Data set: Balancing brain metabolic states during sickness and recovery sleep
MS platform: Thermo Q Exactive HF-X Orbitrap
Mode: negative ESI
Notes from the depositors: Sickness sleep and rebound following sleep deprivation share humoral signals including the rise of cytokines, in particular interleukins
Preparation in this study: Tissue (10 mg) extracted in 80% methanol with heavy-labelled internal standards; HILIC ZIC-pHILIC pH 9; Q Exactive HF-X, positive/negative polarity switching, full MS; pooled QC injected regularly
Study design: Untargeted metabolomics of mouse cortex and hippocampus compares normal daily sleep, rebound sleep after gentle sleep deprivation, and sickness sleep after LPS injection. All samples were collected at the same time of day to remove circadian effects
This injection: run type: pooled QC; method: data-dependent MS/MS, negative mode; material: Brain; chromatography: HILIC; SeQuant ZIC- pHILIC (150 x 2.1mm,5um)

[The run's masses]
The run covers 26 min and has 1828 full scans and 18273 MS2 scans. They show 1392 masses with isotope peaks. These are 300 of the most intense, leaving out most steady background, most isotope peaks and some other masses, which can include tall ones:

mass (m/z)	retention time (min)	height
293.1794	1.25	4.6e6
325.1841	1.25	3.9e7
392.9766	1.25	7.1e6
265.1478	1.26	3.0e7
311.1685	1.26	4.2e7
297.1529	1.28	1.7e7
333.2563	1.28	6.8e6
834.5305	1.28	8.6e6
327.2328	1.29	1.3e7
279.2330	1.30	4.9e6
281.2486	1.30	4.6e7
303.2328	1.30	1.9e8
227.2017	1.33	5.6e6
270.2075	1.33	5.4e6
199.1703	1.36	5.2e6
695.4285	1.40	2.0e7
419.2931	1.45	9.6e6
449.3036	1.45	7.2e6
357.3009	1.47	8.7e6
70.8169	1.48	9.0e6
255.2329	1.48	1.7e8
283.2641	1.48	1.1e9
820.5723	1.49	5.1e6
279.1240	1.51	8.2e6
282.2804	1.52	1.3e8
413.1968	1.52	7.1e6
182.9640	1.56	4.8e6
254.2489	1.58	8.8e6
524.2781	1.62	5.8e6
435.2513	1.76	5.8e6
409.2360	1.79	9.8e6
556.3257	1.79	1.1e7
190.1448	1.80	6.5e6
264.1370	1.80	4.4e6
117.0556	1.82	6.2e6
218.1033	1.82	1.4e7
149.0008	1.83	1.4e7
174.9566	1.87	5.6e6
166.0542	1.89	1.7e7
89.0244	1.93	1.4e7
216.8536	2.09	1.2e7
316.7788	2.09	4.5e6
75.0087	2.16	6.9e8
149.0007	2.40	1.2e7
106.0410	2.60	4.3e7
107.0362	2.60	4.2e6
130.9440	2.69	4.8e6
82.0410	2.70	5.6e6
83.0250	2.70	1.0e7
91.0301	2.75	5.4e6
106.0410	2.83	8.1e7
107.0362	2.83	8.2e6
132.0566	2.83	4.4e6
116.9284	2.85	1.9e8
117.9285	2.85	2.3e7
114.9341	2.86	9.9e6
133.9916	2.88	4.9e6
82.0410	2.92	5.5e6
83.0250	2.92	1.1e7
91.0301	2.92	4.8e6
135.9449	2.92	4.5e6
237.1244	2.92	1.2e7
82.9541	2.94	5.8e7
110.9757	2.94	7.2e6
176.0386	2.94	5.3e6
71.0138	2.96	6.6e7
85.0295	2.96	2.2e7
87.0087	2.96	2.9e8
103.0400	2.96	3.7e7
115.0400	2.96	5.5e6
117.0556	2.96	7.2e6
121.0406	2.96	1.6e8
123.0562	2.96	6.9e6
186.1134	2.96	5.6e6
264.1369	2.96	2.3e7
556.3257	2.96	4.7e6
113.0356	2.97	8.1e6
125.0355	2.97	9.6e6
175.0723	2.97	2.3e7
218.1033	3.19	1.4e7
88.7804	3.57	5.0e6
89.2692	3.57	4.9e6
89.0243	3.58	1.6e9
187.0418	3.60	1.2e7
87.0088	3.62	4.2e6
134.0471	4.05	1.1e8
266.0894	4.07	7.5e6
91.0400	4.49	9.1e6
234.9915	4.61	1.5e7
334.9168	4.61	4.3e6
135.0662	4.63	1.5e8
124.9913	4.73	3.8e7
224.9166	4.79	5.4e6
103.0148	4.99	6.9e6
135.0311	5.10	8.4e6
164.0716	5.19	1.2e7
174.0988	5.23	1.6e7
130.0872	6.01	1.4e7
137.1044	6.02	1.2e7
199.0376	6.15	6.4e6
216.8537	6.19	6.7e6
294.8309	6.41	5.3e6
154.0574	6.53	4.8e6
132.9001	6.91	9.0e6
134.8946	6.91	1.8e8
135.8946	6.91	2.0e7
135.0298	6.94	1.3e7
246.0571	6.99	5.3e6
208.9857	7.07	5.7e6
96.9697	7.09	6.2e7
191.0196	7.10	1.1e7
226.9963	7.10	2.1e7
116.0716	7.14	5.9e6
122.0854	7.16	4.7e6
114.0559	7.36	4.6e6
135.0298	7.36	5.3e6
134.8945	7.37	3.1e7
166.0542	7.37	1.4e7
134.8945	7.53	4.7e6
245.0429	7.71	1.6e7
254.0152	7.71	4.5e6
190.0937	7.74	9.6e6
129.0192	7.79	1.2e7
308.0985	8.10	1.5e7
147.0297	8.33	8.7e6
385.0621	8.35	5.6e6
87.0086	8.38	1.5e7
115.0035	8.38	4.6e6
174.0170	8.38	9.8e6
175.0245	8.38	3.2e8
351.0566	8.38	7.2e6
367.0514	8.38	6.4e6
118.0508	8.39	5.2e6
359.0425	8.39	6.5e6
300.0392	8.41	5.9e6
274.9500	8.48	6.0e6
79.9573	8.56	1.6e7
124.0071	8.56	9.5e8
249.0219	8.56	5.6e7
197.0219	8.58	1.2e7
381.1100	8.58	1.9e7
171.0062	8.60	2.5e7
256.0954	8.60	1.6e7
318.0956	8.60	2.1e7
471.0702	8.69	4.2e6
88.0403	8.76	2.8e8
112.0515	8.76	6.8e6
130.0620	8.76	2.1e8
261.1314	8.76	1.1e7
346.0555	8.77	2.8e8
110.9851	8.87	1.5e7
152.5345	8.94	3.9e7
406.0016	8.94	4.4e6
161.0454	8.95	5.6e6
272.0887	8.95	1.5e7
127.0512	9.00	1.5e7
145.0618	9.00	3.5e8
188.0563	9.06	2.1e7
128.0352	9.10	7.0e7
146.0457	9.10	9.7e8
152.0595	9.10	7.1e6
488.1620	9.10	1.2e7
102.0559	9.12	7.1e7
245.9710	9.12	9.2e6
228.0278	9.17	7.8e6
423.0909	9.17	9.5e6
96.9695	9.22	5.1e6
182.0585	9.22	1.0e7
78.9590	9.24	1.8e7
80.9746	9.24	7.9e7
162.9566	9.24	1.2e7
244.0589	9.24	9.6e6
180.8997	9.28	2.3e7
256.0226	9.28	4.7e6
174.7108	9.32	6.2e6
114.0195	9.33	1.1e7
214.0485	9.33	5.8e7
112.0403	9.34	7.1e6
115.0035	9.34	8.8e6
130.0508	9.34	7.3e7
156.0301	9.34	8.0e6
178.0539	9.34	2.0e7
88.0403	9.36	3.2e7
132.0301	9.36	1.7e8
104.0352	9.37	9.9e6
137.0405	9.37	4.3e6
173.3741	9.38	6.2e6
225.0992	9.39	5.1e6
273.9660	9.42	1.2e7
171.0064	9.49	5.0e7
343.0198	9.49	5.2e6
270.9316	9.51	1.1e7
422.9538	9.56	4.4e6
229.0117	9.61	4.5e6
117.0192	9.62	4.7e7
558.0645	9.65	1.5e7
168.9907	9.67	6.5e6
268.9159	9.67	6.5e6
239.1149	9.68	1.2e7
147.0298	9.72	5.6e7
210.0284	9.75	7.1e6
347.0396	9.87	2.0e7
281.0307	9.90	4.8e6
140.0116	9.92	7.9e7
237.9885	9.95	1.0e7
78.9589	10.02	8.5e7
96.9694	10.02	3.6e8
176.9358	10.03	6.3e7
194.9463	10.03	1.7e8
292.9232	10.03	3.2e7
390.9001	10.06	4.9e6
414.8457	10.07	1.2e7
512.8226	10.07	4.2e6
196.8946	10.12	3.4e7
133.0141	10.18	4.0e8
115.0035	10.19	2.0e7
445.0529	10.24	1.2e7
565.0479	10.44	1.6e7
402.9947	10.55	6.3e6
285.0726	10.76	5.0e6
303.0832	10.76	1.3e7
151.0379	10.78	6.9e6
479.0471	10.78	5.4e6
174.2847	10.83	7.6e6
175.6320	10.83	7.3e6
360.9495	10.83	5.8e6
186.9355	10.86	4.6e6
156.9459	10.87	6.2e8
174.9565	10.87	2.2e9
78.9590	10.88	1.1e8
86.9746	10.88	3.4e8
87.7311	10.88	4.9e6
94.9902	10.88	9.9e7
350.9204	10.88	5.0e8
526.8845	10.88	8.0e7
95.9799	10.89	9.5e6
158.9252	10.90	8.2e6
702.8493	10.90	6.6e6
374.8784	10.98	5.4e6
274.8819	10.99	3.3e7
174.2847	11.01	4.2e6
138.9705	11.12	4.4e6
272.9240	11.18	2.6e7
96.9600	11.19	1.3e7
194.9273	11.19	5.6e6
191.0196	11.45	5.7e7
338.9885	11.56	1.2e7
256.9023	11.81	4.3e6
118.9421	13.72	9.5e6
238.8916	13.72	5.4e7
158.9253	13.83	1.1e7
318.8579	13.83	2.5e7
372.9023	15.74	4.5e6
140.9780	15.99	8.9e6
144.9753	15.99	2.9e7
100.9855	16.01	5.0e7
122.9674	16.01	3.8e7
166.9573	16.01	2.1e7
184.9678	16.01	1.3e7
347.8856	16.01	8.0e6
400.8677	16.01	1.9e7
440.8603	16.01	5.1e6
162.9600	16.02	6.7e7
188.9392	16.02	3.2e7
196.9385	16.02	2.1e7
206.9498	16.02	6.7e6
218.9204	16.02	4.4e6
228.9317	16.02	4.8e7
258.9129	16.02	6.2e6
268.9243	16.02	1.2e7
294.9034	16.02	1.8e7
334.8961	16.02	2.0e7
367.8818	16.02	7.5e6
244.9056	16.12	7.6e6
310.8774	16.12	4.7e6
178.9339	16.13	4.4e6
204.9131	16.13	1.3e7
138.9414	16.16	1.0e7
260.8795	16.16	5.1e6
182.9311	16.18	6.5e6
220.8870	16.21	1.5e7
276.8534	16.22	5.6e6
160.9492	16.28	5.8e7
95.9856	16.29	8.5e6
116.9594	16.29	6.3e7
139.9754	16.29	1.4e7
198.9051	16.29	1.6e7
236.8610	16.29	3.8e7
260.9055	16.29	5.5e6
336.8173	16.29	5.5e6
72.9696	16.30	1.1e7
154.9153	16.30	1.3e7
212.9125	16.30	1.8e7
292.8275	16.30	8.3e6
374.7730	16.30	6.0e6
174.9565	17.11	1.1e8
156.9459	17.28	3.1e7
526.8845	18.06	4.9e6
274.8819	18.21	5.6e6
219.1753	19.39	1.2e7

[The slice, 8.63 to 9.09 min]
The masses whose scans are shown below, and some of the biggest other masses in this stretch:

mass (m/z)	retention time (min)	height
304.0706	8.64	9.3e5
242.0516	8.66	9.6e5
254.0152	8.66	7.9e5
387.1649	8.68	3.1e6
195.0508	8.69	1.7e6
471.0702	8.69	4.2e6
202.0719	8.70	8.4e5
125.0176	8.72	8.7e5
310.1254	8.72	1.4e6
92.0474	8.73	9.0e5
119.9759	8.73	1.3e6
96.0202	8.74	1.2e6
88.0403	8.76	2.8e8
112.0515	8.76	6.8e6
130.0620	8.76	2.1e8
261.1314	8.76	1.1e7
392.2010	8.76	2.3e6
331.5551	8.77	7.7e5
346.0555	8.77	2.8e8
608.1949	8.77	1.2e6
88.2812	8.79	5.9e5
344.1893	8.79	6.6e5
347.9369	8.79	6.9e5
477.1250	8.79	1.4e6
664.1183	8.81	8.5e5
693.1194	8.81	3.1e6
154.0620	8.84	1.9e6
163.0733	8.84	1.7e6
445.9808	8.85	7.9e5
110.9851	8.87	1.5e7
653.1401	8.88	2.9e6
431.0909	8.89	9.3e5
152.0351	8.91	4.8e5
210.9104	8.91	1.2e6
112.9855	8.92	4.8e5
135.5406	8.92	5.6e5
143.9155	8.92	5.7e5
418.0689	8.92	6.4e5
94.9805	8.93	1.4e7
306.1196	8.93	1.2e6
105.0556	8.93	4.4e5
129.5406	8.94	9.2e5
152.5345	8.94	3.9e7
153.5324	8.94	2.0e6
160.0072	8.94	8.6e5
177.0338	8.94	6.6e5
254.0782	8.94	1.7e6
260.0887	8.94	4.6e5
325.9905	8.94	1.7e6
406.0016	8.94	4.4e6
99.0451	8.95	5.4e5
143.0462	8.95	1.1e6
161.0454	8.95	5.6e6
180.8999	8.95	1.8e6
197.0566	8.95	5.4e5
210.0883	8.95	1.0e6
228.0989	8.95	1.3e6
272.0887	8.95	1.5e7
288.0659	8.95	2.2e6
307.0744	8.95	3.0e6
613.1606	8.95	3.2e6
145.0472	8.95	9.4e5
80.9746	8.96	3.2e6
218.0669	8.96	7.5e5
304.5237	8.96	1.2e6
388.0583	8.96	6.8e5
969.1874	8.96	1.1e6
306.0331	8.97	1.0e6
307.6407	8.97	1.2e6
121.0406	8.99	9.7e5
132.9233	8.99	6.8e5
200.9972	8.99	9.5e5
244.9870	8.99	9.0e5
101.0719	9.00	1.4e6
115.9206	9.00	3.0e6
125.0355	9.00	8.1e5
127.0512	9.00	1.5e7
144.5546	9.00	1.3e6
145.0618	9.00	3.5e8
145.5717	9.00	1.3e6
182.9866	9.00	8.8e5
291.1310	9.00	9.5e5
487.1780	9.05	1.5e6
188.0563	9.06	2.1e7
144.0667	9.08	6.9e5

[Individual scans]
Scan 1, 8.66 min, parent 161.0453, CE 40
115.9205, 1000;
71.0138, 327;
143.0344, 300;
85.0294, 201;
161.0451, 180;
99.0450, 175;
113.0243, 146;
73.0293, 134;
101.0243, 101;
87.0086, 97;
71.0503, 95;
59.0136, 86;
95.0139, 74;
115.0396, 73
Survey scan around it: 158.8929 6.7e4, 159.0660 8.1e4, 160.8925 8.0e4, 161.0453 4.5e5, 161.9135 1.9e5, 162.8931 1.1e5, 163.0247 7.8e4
Mass differences fit H2O to 143.0344, C2H4O2 to 101.0243. Composition C6H9O5-; not identified further. (p = 1.00)

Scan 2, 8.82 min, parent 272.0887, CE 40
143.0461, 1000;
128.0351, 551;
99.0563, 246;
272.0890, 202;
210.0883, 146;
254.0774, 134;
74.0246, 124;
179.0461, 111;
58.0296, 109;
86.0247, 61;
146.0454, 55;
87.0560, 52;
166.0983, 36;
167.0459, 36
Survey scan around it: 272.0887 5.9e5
Composition C10H14N3O6-; not identified further. (p = 1.00) Likely class: Carboxylic acids and derivatives.

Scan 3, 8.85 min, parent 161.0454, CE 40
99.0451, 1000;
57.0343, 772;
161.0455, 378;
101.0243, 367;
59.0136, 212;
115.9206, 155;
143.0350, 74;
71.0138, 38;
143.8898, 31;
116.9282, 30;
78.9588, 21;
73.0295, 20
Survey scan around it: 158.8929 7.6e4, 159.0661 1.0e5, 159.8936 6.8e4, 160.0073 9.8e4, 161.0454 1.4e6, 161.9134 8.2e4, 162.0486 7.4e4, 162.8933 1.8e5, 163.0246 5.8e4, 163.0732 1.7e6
Meglutol, C6H10O5, [M-H]-, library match (level 2). SMILES CC(O)(CC(=O)O)CC(=O)O. Belongs to Fatty Acyls.

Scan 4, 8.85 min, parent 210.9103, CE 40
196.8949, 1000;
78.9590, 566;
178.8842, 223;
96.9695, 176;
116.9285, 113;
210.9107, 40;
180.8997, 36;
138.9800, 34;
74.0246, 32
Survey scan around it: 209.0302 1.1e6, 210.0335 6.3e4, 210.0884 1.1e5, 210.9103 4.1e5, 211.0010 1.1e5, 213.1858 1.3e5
Likely inorganic or metal-containing ion. (p = 0.80)

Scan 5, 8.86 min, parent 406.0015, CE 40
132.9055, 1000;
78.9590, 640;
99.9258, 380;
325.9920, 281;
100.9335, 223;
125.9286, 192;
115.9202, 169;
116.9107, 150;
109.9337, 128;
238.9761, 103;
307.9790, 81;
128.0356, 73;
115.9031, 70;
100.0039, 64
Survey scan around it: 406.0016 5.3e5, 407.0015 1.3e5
Likely inorganic or metal-containing ion. (p = 0.80)

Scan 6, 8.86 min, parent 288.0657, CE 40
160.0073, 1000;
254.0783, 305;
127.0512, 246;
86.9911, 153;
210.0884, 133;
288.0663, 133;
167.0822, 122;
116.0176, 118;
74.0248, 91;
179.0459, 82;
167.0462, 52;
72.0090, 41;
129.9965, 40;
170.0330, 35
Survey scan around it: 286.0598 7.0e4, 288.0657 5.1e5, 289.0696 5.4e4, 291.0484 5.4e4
Composition C10H14N3O5S-; not identified further. (p = 0.95) Likely class: Carboxylic acids and derivatives.

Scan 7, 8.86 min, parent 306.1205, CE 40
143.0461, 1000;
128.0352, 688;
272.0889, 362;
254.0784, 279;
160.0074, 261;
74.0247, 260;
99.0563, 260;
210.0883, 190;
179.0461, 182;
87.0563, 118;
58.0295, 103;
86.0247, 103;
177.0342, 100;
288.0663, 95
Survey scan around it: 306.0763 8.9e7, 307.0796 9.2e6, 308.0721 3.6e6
Formula: undetermined. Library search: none. The spectrum may be mixed.

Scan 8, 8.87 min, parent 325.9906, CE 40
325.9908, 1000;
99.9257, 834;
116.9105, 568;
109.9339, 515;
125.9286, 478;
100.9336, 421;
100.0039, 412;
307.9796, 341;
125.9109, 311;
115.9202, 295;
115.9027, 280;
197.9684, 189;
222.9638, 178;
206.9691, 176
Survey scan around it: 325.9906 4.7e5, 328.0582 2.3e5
Likely inorganic or metal-containing ion. (p = 0.80)

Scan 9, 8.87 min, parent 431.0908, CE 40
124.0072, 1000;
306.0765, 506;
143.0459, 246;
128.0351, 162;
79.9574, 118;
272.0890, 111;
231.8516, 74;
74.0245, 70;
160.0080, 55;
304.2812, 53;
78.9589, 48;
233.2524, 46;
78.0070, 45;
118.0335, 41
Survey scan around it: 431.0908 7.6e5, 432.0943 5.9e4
Formula: undetermined. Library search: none.

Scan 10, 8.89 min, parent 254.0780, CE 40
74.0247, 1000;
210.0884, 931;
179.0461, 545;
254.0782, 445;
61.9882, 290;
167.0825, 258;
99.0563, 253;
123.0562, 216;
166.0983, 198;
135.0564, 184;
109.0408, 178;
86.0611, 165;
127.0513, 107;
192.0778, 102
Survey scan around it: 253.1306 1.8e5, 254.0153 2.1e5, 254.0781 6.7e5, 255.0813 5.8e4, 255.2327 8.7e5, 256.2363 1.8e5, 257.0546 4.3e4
Comes out with scan 2, whose fragments include this mass, so it may be a piece broken off in the ion source. Going by this scan only: Composition C10H12N3O5-; not identified further. (p = 0.95) Likely class: Carboxylic acids and derivatives.

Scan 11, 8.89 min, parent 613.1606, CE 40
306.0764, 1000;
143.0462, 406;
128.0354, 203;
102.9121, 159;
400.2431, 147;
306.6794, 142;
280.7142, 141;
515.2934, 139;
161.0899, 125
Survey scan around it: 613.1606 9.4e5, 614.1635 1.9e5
Ion formula probably C28H29N4O10S-. (p = 0.63)

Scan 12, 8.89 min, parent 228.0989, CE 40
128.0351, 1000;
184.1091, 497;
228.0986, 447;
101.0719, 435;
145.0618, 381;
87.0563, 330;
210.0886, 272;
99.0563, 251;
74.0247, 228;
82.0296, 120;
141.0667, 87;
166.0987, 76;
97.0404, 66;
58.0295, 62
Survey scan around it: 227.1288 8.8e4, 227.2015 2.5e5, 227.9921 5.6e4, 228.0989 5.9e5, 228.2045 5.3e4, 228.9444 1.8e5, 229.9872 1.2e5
Ion C9H14N3O4-, likely [M-H]- of C9H15N3O4; structure open. (p = 0.97) Likely class: Carboxylic acids and derivatives.

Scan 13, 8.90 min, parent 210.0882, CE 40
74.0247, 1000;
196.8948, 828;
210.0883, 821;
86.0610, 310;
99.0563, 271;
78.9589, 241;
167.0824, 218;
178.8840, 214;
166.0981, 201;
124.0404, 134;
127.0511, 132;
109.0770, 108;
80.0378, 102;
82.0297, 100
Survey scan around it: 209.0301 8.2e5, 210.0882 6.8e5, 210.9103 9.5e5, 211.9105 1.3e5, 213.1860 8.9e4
Comes out with scan 12, and the two masses fit one molecule, C9H15N3O4, as [M-H]- there and [M-H-H2O]- here. So this ion is probably C9H12N3O3-.

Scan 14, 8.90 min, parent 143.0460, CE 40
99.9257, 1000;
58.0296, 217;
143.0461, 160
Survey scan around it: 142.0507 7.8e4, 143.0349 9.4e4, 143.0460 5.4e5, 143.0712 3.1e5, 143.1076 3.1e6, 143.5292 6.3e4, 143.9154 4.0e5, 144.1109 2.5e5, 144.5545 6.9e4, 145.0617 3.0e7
Comes out with scan 2, which has this ion among its fragments, so it may be a piece formed before the scan. Without that clue: Composition C5H7N2O3-; not identified further. This ion alone may not settle the call. The spectrum may be mixed.

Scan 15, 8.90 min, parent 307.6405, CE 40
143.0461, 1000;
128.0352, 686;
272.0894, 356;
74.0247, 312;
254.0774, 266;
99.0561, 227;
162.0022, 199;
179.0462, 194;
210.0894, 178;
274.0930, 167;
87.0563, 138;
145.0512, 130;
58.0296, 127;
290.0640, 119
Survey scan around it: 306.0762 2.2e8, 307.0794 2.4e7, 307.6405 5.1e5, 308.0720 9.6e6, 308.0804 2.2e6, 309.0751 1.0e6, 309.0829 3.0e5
Formula: undetermined. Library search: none. The spectrum may be mixed.

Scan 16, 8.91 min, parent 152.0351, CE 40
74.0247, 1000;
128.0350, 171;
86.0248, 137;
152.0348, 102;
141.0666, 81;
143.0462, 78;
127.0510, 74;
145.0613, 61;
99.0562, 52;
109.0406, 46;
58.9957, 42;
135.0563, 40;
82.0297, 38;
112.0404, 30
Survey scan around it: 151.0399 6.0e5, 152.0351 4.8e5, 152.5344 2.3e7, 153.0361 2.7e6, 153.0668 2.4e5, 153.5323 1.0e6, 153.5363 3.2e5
Formula: undetermined. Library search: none. The spectrum may be mixed.

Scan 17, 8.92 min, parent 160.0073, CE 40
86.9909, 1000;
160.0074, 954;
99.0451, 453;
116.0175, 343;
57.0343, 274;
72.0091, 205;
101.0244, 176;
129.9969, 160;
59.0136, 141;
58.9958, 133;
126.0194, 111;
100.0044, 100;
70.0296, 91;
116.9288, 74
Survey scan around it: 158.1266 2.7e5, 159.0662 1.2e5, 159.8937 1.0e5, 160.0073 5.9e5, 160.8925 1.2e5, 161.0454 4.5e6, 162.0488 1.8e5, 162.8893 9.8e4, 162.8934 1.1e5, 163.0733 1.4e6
Comes out with scan 6, whose fragments include this mass, so it may be a piece broken off in the ion source. From this scan alone: Composition C5H6NO3S-; not identified further. (p = 0.97)

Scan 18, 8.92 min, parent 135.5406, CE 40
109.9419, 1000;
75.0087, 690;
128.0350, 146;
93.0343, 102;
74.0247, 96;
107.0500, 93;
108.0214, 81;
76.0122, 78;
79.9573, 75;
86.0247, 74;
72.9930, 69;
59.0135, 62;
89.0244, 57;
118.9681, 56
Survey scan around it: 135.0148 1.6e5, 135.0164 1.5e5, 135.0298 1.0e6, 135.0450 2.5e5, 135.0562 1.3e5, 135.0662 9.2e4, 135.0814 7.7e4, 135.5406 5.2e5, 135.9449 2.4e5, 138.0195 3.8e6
Formula: undetermined. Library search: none. The spectrum may be mixed.

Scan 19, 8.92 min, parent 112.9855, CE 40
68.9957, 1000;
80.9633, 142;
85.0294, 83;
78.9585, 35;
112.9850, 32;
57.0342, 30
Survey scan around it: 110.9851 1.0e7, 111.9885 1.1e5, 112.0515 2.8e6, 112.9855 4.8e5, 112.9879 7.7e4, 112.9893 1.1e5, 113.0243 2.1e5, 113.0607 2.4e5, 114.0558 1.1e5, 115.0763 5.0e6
Mass differences fit CO2 to 68.9957. [M-H]- of C2HF3O2, probably Trifluoroacetic acid, O=C(O)C(F)(F)F. (p = 0.81) Likely class: Carboxylic acids and derivatives. The spectrum may be mixed.
Structure candidates for C2HF3O2 [M-H]-, most likely first:
- Trifluoroacetic acid, O=C(O)C(F)(F)F: 81%
- none of these: 19%

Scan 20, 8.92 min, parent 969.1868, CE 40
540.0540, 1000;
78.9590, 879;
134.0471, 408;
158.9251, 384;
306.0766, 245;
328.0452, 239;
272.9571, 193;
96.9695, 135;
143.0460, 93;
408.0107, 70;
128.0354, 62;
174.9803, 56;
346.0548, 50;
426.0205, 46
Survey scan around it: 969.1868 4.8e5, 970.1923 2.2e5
Formula: undetermined. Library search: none.

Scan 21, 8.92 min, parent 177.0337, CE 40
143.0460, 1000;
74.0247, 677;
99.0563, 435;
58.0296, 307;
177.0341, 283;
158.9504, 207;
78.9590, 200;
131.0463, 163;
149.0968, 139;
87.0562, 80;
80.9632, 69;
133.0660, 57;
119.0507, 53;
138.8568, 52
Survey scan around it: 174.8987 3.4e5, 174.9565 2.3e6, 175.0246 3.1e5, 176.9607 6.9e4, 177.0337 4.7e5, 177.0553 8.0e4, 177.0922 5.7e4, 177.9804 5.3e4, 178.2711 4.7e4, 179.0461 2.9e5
Formula C5H10N2O3S, ion [M-H]-. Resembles Cys-gly (NC(CS)C(=O)NCC(=O)O) but not peak for peak; possibly an isomer. Class: Organic acids and derivatives > Carboxylic acids and derivatives.

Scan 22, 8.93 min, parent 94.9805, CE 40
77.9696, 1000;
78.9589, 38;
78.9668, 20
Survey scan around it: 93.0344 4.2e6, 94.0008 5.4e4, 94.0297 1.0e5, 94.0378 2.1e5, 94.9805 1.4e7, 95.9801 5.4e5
Composition CH3O3S-; not identified further. Possibly formed in the source. Some main peaks are unassigned, so the spectrum may be mixed.

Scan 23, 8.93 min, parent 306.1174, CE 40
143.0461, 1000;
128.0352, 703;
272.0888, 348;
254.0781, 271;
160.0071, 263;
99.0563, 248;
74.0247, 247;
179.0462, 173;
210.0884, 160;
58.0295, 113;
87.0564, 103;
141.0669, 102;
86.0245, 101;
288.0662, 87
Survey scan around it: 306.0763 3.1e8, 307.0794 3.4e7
Formula: undetermined. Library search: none. The spectrum may be mixed.

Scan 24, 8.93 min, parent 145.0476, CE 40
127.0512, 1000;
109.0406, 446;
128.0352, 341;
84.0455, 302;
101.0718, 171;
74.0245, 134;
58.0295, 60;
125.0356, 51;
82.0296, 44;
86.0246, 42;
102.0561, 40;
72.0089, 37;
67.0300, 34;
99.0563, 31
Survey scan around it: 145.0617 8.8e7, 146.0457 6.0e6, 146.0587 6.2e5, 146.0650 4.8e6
Formula: undetermined. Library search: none. The spectrum may be mixed.

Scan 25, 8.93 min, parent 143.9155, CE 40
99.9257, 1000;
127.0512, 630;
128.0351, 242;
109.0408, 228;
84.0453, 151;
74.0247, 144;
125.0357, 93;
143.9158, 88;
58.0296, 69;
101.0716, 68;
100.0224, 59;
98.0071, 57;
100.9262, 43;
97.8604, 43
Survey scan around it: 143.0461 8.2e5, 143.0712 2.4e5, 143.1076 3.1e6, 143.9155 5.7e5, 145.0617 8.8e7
Mass differences fit CO2 to 99.9257. Formula: undetermined. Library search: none.

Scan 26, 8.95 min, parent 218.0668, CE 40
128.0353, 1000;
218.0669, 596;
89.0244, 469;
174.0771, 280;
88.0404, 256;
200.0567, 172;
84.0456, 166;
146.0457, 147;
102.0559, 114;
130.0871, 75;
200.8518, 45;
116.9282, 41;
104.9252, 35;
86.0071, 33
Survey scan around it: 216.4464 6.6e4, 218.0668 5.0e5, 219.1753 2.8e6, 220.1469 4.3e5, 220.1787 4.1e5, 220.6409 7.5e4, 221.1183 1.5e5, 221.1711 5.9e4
Composition C8H12NO6-; not identified further. (p = 0.98) Likely class: Carboxylic acids and derivatives.

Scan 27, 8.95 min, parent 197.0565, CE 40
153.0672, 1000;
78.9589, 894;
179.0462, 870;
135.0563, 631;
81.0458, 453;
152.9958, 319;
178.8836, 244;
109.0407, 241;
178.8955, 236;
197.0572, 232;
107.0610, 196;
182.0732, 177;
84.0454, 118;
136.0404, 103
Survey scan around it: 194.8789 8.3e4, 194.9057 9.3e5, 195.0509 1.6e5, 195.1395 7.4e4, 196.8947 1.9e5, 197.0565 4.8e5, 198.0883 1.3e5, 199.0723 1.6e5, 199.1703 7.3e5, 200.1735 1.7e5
Composition C8H9N2O4-; not identified further. (p = 0.99)

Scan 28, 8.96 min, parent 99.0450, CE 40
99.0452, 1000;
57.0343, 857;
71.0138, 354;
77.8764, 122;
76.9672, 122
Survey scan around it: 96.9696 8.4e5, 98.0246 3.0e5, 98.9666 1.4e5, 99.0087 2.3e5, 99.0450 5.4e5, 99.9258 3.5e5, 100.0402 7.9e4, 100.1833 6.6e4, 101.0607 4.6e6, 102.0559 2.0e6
Ion C5H7O2-, likely [M-H]- of C5H8O2; structure open. (p = 0.90).
Structure candidates for C5H8O2 [M-H]-, most likely first:
- Acetylacetone, CC(=O)CC(C)=O: 32%
- Gamma-Valerolactone, CC1CCC(=O)O1: 4%
- none of these: 64%

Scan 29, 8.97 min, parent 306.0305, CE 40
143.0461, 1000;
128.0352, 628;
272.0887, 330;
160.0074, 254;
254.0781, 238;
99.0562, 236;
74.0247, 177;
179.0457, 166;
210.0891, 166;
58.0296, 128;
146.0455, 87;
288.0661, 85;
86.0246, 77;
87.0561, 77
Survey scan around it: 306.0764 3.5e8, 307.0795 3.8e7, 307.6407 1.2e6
Formula: undetermined. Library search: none. The spectrum may be mixed.

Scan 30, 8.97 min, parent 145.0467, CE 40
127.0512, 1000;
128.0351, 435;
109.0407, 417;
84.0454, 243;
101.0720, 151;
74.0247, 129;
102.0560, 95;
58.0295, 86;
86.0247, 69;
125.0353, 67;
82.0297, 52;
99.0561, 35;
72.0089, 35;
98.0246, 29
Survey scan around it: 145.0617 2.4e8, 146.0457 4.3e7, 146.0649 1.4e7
Formula: undetermined. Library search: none. The spectrum may be mixed.

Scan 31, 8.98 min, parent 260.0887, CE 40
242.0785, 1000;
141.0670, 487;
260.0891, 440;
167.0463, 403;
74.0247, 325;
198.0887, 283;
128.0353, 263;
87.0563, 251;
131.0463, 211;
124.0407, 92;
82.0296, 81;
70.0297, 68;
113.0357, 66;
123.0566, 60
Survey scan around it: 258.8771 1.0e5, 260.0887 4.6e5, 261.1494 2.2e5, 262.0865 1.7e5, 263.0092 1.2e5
Mass differences fit H2O to 242.0785, C5H7NO3 to 131.0463. [M-H]- of C9H15N3O6; a weak lead is NC(CCC(=O)NCC(=O)NCC(=O)O)C(=O)O or something close to it. (p = 0.52).
Structure candidates for C9H15N3O6 [M-H]-, most likely first:
- NC(CCC(=O)NCC(=O)NCC(=O)O)C(=O)O: 35%
- Glu-Gly-Gly, NC(CCC(=O)O)C(=O)NCC(=O)NCC(=O)O: 6%
- none of these: 59%

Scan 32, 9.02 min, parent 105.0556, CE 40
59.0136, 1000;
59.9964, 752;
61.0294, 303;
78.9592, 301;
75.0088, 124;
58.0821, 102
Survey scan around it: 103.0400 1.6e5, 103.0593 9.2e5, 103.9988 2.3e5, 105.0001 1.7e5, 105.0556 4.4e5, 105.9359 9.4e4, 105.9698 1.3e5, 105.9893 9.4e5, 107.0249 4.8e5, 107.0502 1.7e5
Mass differences fit C2H6O to 59.0136. [M-H]- of C4H10O3; a weak lead is Diethylene glycol, OCCOCCO or something close to it. (p = 0.51). Likely class: Organooxygen compounds.
Structure candidates for C4H10O3 [M-H]-, most likely first:
- Diethylene glycol, OCCOCCO: 49%
- none of these: 51%

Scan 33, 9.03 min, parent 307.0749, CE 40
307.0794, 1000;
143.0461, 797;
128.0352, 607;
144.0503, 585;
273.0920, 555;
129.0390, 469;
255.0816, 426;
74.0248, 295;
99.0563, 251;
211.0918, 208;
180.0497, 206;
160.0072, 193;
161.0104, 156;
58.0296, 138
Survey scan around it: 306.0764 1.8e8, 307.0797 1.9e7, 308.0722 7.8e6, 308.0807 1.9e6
Formula: undetermined. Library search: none. The spectrum may be mixed.

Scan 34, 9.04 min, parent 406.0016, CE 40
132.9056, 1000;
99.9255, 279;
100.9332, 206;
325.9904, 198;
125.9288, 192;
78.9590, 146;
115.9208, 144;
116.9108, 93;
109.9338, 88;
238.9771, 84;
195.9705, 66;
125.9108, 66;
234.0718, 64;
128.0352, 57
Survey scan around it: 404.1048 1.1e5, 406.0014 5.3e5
Likely inorganic or metal-containing ion. (p = 0.80)

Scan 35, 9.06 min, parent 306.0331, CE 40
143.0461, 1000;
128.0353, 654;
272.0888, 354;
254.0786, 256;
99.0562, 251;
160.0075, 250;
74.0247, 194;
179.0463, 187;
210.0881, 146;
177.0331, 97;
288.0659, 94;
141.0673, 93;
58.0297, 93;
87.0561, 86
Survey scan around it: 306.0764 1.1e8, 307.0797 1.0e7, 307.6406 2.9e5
Formula: undetermined. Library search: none. The spectrum may be mixed.

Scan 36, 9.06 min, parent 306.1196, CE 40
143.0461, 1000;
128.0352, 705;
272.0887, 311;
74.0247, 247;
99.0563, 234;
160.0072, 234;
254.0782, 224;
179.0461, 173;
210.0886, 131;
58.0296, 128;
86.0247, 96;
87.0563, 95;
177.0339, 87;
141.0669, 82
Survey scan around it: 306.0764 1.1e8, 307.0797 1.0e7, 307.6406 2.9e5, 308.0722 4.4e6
Formula: undetermined. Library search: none. The spectrum may be mixed.

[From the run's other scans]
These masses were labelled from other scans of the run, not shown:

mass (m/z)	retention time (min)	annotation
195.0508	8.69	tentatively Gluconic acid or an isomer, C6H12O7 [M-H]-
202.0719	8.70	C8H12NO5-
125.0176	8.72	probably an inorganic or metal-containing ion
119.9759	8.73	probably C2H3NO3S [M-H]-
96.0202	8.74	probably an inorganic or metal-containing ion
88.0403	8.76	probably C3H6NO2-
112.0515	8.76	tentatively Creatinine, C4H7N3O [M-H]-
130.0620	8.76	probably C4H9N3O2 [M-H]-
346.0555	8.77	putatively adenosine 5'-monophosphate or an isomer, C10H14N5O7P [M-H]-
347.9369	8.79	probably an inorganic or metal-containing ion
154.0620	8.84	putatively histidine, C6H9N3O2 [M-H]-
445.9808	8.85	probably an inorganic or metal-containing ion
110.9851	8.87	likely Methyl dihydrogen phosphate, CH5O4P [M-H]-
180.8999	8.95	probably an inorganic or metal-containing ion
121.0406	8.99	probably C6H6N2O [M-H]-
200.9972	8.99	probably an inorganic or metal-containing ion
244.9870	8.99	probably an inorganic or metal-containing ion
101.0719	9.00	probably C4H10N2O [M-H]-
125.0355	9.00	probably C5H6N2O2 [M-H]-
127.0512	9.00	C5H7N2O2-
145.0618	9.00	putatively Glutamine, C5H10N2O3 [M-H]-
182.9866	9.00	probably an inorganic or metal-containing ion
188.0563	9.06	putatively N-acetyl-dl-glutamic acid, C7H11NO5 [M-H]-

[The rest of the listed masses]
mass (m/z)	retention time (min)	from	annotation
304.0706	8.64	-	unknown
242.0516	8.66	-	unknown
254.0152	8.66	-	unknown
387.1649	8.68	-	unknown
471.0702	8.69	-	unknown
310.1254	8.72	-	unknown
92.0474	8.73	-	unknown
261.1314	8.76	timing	probably [2M-H]- of the molecule that gives 130.0620 (C4H9N3O2)
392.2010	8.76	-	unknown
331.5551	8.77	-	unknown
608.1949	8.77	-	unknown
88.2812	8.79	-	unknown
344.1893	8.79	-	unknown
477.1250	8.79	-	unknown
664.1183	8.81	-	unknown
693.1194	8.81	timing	probably [2M-H]- of the molecule that gives 346.0555 (putatively adenosine 5'-monophosphate or an isomer)
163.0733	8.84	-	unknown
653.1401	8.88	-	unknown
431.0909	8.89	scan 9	unknown
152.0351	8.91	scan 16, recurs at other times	unknown (perhaps background, or a peak's tail)
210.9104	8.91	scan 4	probably an inorganic or metal-containing ion
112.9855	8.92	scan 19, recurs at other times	likely Trifluoroacetic acid, C2HF3O2 [M-H]- (the spectrum may be mixed), usually a lab contaminant (perhaps background, or a peak's tail)
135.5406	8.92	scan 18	unknown
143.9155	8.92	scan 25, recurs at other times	unknown (perhaps background, or a peak's tail)
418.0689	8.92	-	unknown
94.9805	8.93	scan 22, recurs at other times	probably CH3O3S- (the spectrum may be mixed) (perhaps background, or a peak's tail)
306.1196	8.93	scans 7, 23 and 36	unknown
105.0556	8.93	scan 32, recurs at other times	tentatively Diethylene glycol or an isomer, C4H10O3 [M-H]-, usually a lab contaminant (perhaps background, or a peak's tail)
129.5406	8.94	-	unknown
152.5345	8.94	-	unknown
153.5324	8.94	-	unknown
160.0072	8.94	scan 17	C5H6NO3S-
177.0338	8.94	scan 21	tentatively Cys-gly or an isomer, C5H10N2O3S [M-H]-
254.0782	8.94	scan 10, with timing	C10H12N3O5-, probably an in-source fragment of the molecule that gives 272.0887 (C10H14N3O6-)
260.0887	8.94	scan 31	tentatively NC(CCC(=O)NCC(=O)NCC(=O)O)C(=O)O or an isomer, C9H15N3O6 [M-H]-
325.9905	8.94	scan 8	probably an inorganic or metal-containing ion
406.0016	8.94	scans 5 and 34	probably an inorganic or metal-containing ion
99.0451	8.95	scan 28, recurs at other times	probably C5H8O2 [M-H]- (perhaps background, or a peak's tail)
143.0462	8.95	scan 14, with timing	C5H7N2O3-, probably an in-source fragment of the molecule that gives 272.0887 (C10H14N3O6-)
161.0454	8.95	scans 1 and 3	putatively Meglutol, C6H10O5 [M-H]-
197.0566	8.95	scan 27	C8H9N2O4-
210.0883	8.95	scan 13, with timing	probably [M-H-H2O]- of the molecule that gives 228.0989 (C9H15N3O4)
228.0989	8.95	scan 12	probably C9H15N3O4 [M-H]-
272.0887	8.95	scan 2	C10H14N3O6-
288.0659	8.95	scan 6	C10H14N3O5S-
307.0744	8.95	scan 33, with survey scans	probably an isotope peak of 306.0764
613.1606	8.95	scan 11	tentatively C28H29N4O10S-
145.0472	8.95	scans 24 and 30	unknown
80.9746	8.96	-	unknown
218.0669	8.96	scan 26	C8H12NO6-
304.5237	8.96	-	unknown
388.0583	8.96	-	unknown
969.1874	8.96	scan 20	unknown
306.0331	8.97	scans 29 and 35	unknown
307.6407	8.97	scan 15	unknown
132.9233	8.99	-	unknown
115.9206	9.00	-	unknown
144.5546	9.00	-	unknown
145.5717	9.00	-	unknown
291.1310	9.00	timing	probably [2M-H]- of the molecule that gives 145.0618 (putatively Glutamine)
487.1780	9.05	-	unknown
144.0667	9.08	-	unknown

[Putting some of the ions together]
- At 8.76 min, 2 masses probably come from one molecule, C4H9N3O2: 130.0620 [M-H]- and 261.1314 [2M-H]-.
- At 8.77 min, 2 masses probably come from one molecule, putatively adenosine 5'-monophosphate or an isomer (C10H14N5O7P): 346.0555 [M-H]- and 693.1194 [2M-H]-.
- At 8.95 min, 2 masses probably come from one molecule, C9H15N3O4: 228.0989 [M-H]- and 210.0883 [M-H-H2O]-.
- At 9.00 min, 2 masses probably come from one molecule, putatively Glutamine (C5H10N2O3): 145.0618 [M-H]- and 291.1310 [2M-H]-.